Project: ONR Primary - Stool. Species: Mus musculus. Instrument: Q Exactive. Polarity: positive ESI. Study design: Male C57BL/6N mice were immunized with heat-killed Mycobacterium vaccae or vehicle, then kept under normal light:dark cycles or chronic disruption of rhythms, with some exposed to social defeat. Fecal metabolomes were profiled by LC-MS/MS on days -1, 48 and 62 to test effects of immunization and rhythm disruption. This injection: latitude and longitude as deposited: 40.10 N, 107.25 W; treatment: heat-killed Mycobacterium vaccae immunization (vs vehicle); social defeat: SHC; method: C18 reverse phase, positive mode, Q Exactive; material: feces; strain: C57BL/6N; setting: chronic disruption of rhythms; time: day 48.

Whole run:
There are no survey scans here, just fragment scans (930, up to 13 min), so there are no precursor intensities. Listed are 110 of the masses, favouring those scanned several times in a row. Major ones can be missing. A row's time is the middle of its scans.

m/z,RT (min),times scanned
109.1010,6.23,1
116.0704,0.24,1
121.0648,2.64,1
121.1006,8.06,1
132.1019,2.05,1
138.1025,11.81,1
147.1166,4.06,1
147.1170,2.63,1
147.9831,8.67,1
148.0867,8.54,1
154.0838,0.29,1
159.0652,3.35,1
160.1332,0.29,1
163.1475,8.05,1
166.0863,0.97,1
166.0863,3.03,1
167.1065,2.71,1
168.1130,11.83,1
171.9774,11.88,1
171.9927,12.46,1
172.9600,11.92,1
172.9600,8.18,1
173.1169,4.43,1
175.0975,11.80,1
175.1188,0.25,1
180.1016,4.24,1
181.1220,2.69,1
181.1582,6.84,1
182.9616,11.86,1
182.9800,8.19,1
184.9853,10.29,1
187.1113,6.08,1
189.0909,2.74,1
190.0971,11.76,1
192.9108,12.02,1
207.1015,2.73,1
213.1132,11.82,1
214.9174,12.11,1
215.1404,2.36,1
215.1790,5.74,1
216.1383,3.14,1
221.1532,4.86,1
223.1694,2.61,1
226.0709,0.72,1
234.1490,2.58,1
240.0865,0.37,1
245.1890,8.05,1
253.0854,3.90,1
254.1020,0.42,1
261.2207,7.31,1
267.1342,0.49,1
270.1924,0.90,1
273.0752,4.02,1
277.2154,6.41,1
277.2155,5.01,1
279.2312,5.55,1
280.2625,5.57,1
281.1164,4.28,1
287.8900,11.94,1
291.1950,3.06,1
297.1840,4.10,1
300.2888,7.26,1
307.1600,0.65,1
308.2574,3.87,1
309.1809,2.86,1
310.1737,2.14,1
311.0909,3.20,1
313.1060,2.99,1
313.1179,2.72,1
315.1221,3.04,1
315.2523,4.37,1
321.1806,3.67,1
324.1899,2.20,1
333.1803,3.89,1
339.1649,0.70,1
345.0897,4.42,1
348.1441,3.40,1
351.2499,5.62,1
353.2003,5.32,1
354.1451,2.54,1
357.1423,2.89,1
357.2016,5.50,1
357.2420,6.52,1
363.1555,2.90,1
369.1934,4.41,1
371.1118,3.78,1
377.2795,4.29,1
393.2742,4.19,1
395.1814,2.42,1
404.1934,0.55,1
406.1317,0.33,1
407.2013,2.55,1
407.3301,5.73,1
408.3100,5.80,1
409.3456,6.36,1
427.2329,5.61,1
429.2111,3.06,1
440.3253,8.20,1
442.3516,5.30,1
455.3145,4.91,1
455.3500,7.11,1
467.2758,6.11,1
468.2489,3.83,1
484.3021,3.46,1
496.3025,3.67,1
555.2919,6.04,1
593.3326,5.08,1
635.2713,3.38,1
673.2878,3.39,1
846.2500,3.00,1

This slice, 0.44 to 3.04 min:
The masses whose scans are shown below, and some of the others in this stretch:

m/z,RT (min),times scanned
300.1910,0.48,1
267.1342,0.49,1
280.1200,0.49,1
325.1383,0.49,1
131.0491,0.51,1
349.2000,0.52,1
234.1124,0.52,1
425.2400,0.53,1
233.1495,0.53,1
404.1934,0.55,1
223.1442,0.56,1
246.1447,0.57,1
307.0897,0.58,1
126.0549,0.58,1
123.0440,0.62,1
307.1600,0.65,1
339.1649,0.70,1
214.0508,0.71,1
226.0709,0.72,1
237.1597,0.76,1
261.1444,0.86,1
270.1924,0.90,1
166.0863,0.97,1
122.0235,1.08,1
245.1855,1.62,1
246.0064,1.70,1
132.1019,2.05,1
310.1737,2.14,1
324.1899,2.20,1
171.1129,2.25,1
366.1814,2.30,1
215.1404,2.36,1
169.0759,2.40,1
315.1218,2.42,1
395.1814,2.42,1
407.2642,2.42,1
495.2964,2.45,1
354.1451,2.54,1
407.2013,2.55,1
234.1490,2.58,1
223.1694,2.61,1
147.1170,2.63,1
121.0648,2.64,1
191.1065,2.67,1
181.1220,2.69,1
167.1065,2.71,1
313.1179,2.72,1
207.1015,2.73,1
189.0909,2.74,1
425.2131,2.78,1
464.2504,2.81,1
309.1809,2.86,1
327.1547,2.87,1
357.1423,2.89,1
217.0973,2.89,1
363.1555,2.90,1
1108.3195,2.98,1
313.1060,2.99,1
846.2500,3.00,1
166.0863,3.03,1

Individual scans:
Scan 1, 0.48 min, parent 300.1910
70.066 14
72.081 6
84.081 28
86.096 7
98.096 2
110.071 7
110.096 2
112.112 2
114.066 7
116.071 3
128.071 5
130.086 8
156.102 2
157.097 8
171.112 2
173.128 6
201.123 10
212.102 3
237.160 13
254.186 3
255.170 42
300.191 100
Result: Best ion formula, uncertain: C14H26N3O4+. A better scan would help confirm this. Confidence 0.72.
Annotated peaks:
  m/z 70.066 C4H8N+
  m/z 72.081 C4H10N+
  m/z 84.081 C5H10N+
  m/z 86.096 C5H12N+
  m/z 98.096 C6H12N+
  m/z 110.071 C5H8N3+ loss of C9H18O4
  m/z 110.096 C7H12N+ loss of C7H14N2O4
  m/z 112.112 C7H14N+ loss of C7H12N2O4
  m/z 114.066 C4H8N3O+ loss of C10H18O3
  m/z 116.071 C5H10NO2+ loss of C9H16N2O2
  m/z 128.071 C6H10NO2+ loss of C8H16N2O2
  m/z 130.086 C6H12NO2+ loss of C8H14N2O2
  m/z 156.102 C8H14NO2+ loss of C6H12N2O2
  m/z 157.097 C7H13N2O2+ loss of C7H13NO2
  m/z 171.112 C8H15N2O2+ loss of C6H11NO2
  m/z 173.128 C8H17N2O2+ loss of C6H9NO2
  m/z 201.123 C9H17N2O3+ loss of C5H9NO
  m/z 212.102 C9H14N3O3+ loss of C5H12O
  m/z 237.160 C13H21N2O2+ loss of CH5NO2
  m/z 254.186 C13H24N3O2+ loss of CH2O2
  m/z 255.170 C13H23N2O3+ loss of CH3NO
  m/z 300.191 precursor

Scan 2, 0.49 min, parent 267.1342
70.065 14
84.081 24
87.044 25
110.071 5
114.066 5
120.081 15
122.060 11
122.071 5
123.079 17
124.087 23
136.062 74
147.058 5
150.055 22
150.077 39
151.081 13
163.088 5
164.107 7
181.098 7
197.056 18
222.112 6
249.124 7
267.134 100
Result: Best ion formula, uncertain: C13H19N2O4+. A better scan would help confirm this.

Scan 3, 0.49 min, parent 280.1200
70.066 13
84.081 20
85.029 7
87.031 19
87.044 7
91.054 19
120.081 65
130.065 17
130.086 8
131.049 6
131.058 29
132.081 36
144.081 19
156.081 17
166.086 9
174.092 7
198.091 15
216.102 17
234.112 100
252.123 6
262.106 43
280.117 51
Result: Likely metal adduct ion. Confidence 0.55.

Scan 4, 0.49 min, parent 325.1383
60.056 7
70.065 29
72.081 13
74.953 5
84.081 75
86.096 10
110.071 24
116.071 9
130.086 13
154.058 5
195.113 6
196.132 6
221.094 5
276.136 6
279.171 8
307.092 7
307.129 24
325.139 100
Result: Best ion formula, uncertain: C15H21N2O6+. A better scan would help confirm this. Confidence 0.78.
Annotated peaks:
  m/z 70.065 C4H8N+
  m/z 72.081 C4H10N+
  m/z 84.081 C5H10N+
  m/z 86.096 C5H12N+
  m/z 116.071 C5H10NO2+
  m/z 130.086 C6H12NO2+ loss of C9H9NO4
  m/z 195.113 C10H15N2O2+ loss of C5H6O4
  m/z 196.132 C11H18NO2+ loss of C4H3NO4
  m/z 307.129 C15H19N2O5+ loss of H2O
  m/z 325.139 precursor

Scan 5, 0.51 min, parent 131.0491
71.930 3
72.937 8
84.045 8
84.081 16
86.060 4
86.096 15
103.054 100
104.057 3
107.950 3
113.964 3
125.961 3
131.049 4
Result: Losses from the precursor: CO to 103.054. By mass alone: 103.054 C8H7+, 84.081 C5H10N+. Often a marker: 84.081 (lysine or pipecolate immonium); isomers are possible.

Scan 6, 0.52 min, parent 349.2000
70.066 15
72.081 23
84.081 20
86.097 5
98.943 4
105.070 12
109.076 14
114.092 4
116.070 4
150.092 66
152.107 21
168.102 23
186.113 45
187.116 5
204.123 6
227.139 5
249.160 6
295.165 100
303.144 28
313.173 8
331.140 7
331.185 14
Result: By mass alone: 152.107 C9H14NO+, 150.092 C9H12NO+, 109.076 C6H9N2+, 105.070 C8H9+, 86.097 C5H12N+, 84.081 C5H10N+, 72.081 C4H10N+, 70.066 C4H8N+. Often a marker: 84.081 (lysine or pipecolate immonium); isomers are possible.

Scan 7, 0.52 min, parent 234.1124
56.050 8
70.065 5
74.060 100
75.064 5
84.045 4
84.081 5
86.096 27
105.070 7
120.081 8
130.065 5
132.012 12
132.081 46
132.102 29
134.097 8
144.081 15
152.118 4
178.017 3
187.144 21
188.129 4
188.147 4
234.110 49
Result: Best ion formula, uncertain: C13H16NO3+. Confidence 0.52.
Annotated peaks:
  m/z 56.050 C3H6N+ loss of C10H10O3
  m/z 70.065 C4H8N+ loss of C9H8O3
  m/z 74.060 C3H8NO+ loss of C10H8O2
  m/z 84.081 C5H10N+ loss of C8H6O3
  m/z 86.096 C5H12N+ loss of C8H4O3
  m/z 105.070 C8H9+ loss of C5H7NO3
  m/z 120.081 C8H10N+ loss of C5H6O3
  m/z 130.065 C9H8N+ loss of C4H8O3
  m/z 132.081 C9H10N+ loss of C4H6O3
  m/z 134.097 C9H12N+ loss of C4H4O3
  m/z 144.081 C10H10N+ loss of C3H6O3
  m/z 234.110 precursor

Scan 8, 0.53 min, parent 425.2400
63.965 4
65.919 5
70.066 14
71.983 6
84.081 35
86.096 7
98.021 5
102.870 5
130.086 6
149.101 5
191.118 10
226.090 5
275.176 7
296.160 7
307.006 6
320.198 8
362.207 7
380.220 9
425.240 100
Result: Best ion formula, uncertain: C20H33N4O6+. Confidence 0.80.
Annotated peaks:
  m/z 70.066 C4H8N+
  m/z 84.081 C5H10N+
  m/z 86.096 C5H12N+
  m/z 130.086 C6H12NO2+
  m/z 191.118 C11H15N2O+
  m/z 275.176 C16H23N2O2+ loss of C4H10N2O4
  m/z 296.160 C14H22N3O4+ loss of C6H11NO2
  m/z 362.207 C19H28N3O4+ loss of CH5NO2
  m/z 380.220 C19H30N3O5+ loss of CH3NO
  m/z 425.240 precursor

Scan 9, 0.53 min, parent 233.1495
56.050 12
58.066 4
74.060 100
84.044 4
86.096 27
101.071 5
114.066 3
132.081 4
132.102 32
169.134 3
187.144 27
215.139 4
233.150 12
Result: C10H21N2O4+; most likely C10H20N2O4 as [M+H]+. No structure assigned. Confidence 0.99. Class: Carboxylic acids and derivatives.
Annotated peaks:
  m/z 56.050 C3H6N+ loss of C7H15NO4
  m/z 74.060 C3H8NO+ loss of C7H13NO3
  m/z 86.096 C5H12N+ loss of C5H9NO4
  m/z 101.071 C4H9N2O+ loss of C6H12O3
  m/z 132.081 C9H10N+
  m/z 132.102 C6H14NO2+ loss of C4H7NO2
  m/z 187.144 C9H19N2O2+ loss of CH2O2
  m/z 215.139 C10H19N2O3+ loss of H2O
  m/z 233.150 precursor

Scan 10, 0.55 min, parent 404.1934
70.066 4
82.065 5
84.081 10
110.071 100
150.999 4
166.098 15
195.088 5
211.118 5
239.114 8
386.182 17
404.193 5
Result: [M+H]+ of C19H25N5O5; probably CC(O)C(NC(=O)C(N)Cc1cnc[nH]1)C(=O)NC(Cc1ccccc1)C(=O)O or a near isomer. Confidence 0.73. Class: Polypeptides.
Annotated peaks:
  m/z 70.066 C4H8N+
  m/z 82.065 C5H8N+
  m/z 84.081 C5H10N+
  m/z 110.071 C5H8N3+
  m/z 166.098 C8H12N3O+
  m/z 195.088 C8H11N4O2+
  m/z 239.114 C10H15N4O3+ loss of C9H11NO2
  m/z 386.182 C19H24N5O4+ loss of H2O
  m/z 404.193 precursor

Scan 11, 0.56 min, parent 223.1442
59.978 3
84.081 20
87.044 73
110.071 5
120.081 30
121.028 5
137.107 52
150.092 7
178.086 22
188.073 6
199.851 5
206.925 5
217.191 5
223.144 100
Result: Best ion formula, uncertain: C12H19N2O2+. Confidence 0.50.
Annotated peaks:
  m/z 84.081 C5H10N+ loss of C7H9NO2
  m/z 87.044 C4H7O2+ loss of C8H12N2
  m/z 120.081 C8H10N+ loss of C4H9NO2
  m/z 121.028 C7H5O2+ loss of C5H14N2
  m/z 137.107 C8H13N2+ loss of C4H6O2
  m/z 150.092 C9H12NO+ loss of C3H7NO
  m/z 178.086 C10H12NO2+ loss of C2H7N
  m/z 223.144 precursor

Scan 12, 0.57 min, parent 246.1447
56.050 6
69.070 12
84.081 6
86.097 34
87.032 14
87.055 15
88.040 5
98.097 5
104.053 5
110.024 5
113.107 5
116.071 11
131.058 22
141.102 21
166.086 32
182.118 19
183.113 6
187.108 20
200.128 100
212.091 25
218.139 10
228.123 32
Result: C10H20N3O4+; most likely C10H19N3O4 as [M+H]+. No structure assigned. Confidence 0.97. Class: Carboxylic acids and derivatives.
Annotated peaks:
  m/z 56.050 C3H6N+ loss of C7H14N2O4
  m/z 69.070 C5H9+ loss of C5H11N3O4
  m/z 84.081 C5H10N+ loss of C5H10N2O4
  m/z 86.097 C5H12N+ loss of C5H8N2O4
  m/z 87.055 C3H7N2O+ loss of C7H13NO3
  m/z 88.040 C3H6NO2+ loss of C7H14N2O2
  m/z 98.097 C6H12N+ loss of C4H8N2O4
  m/z 110.024 C5H4NO2+
  m/z 113.107 C6H13N2+ loss of C4H7NO4
  m/z 116.071 C5H10NO2+ loss of C5H10N2O2
  m/z 141.102 C7H13N2O+ loss of C3H7NO3
  m/z 166.086 C9H12NO2+
  m/z 183.113 C9H15N2O2+ loss of CH5NO2
  m/z 187.108 C8H15N2O3+ loss of C2H5NO

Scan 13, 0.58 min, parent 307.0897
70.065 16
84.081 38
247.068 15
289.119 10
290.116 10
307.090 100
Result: Best ion formula, uncertain: C12H16N2NaO6+. A better scan would help confirm this. Confidence 0.70.
Annotated peaks:
  m/z 70.065 C4H8N+
  m/z 84.081 C5H10N+
  m/z 247.068 C10H12N2NaO4+ loss of C2H4O2
  m/z 307.090 precursor

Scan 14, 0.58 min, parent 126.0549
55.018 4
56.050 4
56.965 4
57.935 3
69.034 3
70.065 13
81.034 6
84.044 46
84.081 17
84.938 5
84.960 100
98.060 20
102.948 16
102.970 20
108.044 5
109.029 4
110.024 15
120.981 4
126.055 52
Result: Ion formula C6H8NO2+; adduct and structure open. A better scan would help confirm this.

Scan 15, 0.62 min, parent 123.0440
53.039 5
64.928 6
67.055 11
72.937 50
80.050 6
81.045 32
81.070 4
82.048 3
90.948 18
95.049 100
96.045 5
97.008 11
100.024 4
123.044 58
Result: C7H7O2+; most likely C7H6O2 as [M+H]+. No structure assigned.

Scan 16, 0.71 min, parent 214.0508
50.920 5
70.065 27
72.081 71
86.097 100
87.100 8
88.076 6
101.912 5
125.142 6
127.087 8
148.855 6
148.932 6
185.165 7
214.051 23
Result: Unknown.

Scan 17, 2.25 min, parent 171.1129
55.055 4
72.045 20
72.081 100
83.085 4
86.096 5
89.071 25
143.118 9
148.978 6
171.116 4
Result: C8H15N2O2+; most likely C8H14N2O2 as [M+H]+. No structure assigned. Confidence 0.88.
Annotated peaks:
  m/z 72.045 C3H6NO+ loss of C5H9NO
  m/z 72.081 C4H10N+ loss of C4H5NO2
  m/z 86.096 C5H12N+ loss of C3H3NO2
  m/z 89.071 C3H9N2O+ loss of C5H6O
  m/z 143.118 C7H15N2O+ loss of CO
Chance of each structure for C8H14N2O2 [M+H]+:
  2-methyl-5-propan-2-yl-2,5-dihydropyrazine-3,6-diol, CC1N=C(O)C(C(C)C)N=C1O (0.29)
  not listed (0.71)

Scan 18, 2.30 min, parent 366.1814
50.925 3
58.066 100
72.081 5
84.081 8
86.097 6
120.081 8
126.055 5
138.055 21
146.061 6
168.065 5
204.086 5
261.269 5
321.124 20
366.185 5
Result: Losses from the precursor: C2H7N to 321.124. By mass alone: 168.065 C8H10NO3+, 120.081 C8H10N+, 86.097 C5H12N+, 84.081 C5H10N+, 58.066 C3H8N+. Tentative formulas, best first: C21H24N3O3+ 0.25; C19H29NO4P+ 0.11.

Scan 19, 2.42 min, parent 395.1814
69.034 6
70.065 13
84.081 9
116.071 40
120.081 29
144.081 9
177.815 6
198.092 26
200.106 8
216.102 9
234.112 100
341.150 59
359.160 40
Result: Losses from the precursor: 2 H2O to 359.160, 3 H2O to 341.150. By mass alone: 144.081 C10H10N+, 120.081 C8H10N+, 116.071 C5H10NO2+, 84.081 C5H10N+, 70.065 C4H8N+, 69.034 C4H5O+. Often a marker: 120.081 (phenylalanine immonium); isomers are possible. Tentative formulas, best first: C19H27N2O7+ 0.30.

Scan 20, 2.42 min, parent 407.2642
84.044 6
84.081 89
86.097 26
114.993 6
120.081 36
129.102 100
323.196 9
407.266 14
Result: Tentatively Lys-Phe-Leu, CC(C)CC(NC(=O)C(Cc1ccccc1)NC(=O)C(N)CCCCN)C(=O)O or a related isomer (C21H34N4O4, [M+H]+). Confidence 0.53.
Annotated peaks:
  m/z 84.044 C4H6NO+
  m/z 84.081 C5H10N+
  m/z 86.097 C5H12N+
  m/z 120.081 C8H10N+
  m/z 129.102 C6H13N2O+
  m/z 323.196 C17H27N2O4+ loss of C4H8N2
  m/z 407.266 precursor
Chance of each structure for C21H34N4O4 [M+H]+:
  Lys-Phe-Leu, CC(C)CC(NC(=O)C(Cc1ccccc1)NC(=O)C(N)CCCCN)C(=O)O (0.08)
  Lys-Phe-Ile, CCC(C)C(NC(=O)C(Cc1ccccc1)NC(=O)C(N)CCCCN)C(=O)O (0.05)
  not listed (0.87)

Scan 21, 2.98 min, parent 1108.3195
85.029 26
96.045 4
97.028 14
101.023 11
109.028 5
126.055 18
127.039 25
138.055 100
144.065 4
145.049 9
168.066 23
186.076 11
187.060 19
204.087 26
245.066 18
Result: By mass alone: 168.066 C8H10NO3+, 138.055 C7H8NO2+, 126.055 C6H8NO2+, 101.023 C4H5O3+, 97.028 C5H5O2+, 85.029 C4H5O2+.

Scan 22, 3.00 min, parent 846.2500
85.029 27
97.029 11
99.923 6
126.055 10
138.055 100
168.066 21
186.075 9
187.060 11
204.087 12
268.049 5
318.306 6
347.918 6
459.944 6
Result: By mass alone: 168.066 C8H10NO3+, 138.055 C7H8NO2+, 126.055 C6H8NO2+, 97.029 C5H5O2+, 85.029 C4H5O2+.

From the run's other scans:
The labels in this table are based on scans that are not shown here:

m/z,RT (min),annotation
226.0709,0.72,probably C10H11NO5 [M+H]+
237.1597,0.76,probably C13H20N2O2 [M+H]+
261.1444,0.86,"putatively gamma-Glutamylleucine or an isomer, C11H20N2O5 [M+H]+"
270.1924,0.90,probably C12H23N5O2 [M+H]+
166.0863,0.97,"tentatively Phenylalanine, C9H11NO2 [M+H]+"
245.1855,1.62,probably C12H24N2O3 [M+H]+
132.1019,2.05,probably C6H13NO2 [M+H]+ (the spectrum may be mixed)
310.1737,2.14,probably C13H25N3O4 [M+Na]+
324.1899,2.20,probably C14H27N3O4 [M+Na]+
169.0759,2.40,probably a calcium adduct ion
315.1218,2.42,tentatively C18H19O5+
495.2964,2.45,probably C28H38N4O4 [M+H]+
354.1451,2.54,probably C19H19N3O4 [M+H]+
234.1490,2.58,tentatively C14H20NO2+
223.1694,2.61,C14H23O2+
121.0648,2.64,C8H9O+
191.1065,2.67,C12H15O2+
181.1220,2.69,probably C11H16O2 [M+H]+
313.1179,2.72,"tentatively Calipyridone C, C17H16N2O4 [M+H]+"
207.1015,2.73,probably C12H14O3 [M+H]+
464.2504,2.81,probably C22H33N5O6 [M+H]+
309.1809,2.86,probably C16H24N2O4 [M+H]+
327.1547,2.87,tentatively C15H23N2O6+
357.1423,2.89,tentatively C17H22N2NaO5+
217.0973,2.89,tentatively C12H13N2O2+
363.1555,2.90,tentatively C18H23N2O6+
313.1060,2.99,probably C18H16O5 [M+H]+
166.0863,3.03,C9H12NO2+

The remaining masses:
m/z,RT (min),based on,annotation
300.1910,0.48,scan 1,tentatively C14H26N3O4+
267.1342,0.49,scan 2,tentatively C13H19N2O4+
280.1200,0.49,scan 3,probably a metal adduct ion
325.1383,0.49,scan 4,tentatively C15H21N2O6+
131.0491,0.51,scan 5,unknown
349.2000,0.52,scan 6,unknown
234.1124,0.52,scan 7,tentatively C13H16NO3+
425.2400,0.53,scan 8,tentatively C20H33N4O6+
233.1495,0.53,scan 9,probably C10H20N2O4 [M+H]+
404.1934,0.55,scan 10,"likely CC(O)C(NC(=O)C(N)Cc1cnc[nH]1)C(=O)NC(Cc1ccccc1)C(=O)O or an isomer, C19H25N5O5 [M+H]+"
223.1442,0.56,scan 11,tentatively C12H19N2O2+
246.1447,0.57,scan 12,probably C10H19N3O4 [M+H]+
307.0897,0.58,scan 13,tentatively C12H16N2NaO6+
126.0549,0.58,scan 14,probably C6H8NO2+
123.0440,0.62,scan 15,probably C7H6O2 [M+H]+
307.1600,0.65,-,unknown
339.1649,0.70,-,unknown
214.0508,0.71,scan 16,unknown
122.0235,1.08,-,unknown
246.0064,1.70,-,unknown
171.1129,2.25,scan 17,probably C8H14N2O2 [M+H]+
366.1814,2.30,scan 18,unknown
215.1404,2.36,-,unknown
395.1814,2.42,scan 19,unknown
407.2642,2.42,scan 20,"tentatively Lys-Phe-Leu or an isomer, C21H34N4O4 [M+H]+"
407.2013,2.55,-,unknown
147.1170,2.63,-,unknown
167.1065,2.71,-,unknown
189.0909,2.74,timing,probably [M+H-H2O]+ of the molecule that gives 207.1015 (C12H14O3)
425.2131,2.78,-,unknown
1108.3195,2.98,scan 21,unknown
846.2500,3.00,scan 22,unknown

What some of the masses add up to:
- At 2.73 min, 2 masses probably come from one molecule, C12H14O3: 207.1015 [M+H]+ and 189.0909 [M+H-H2O]+.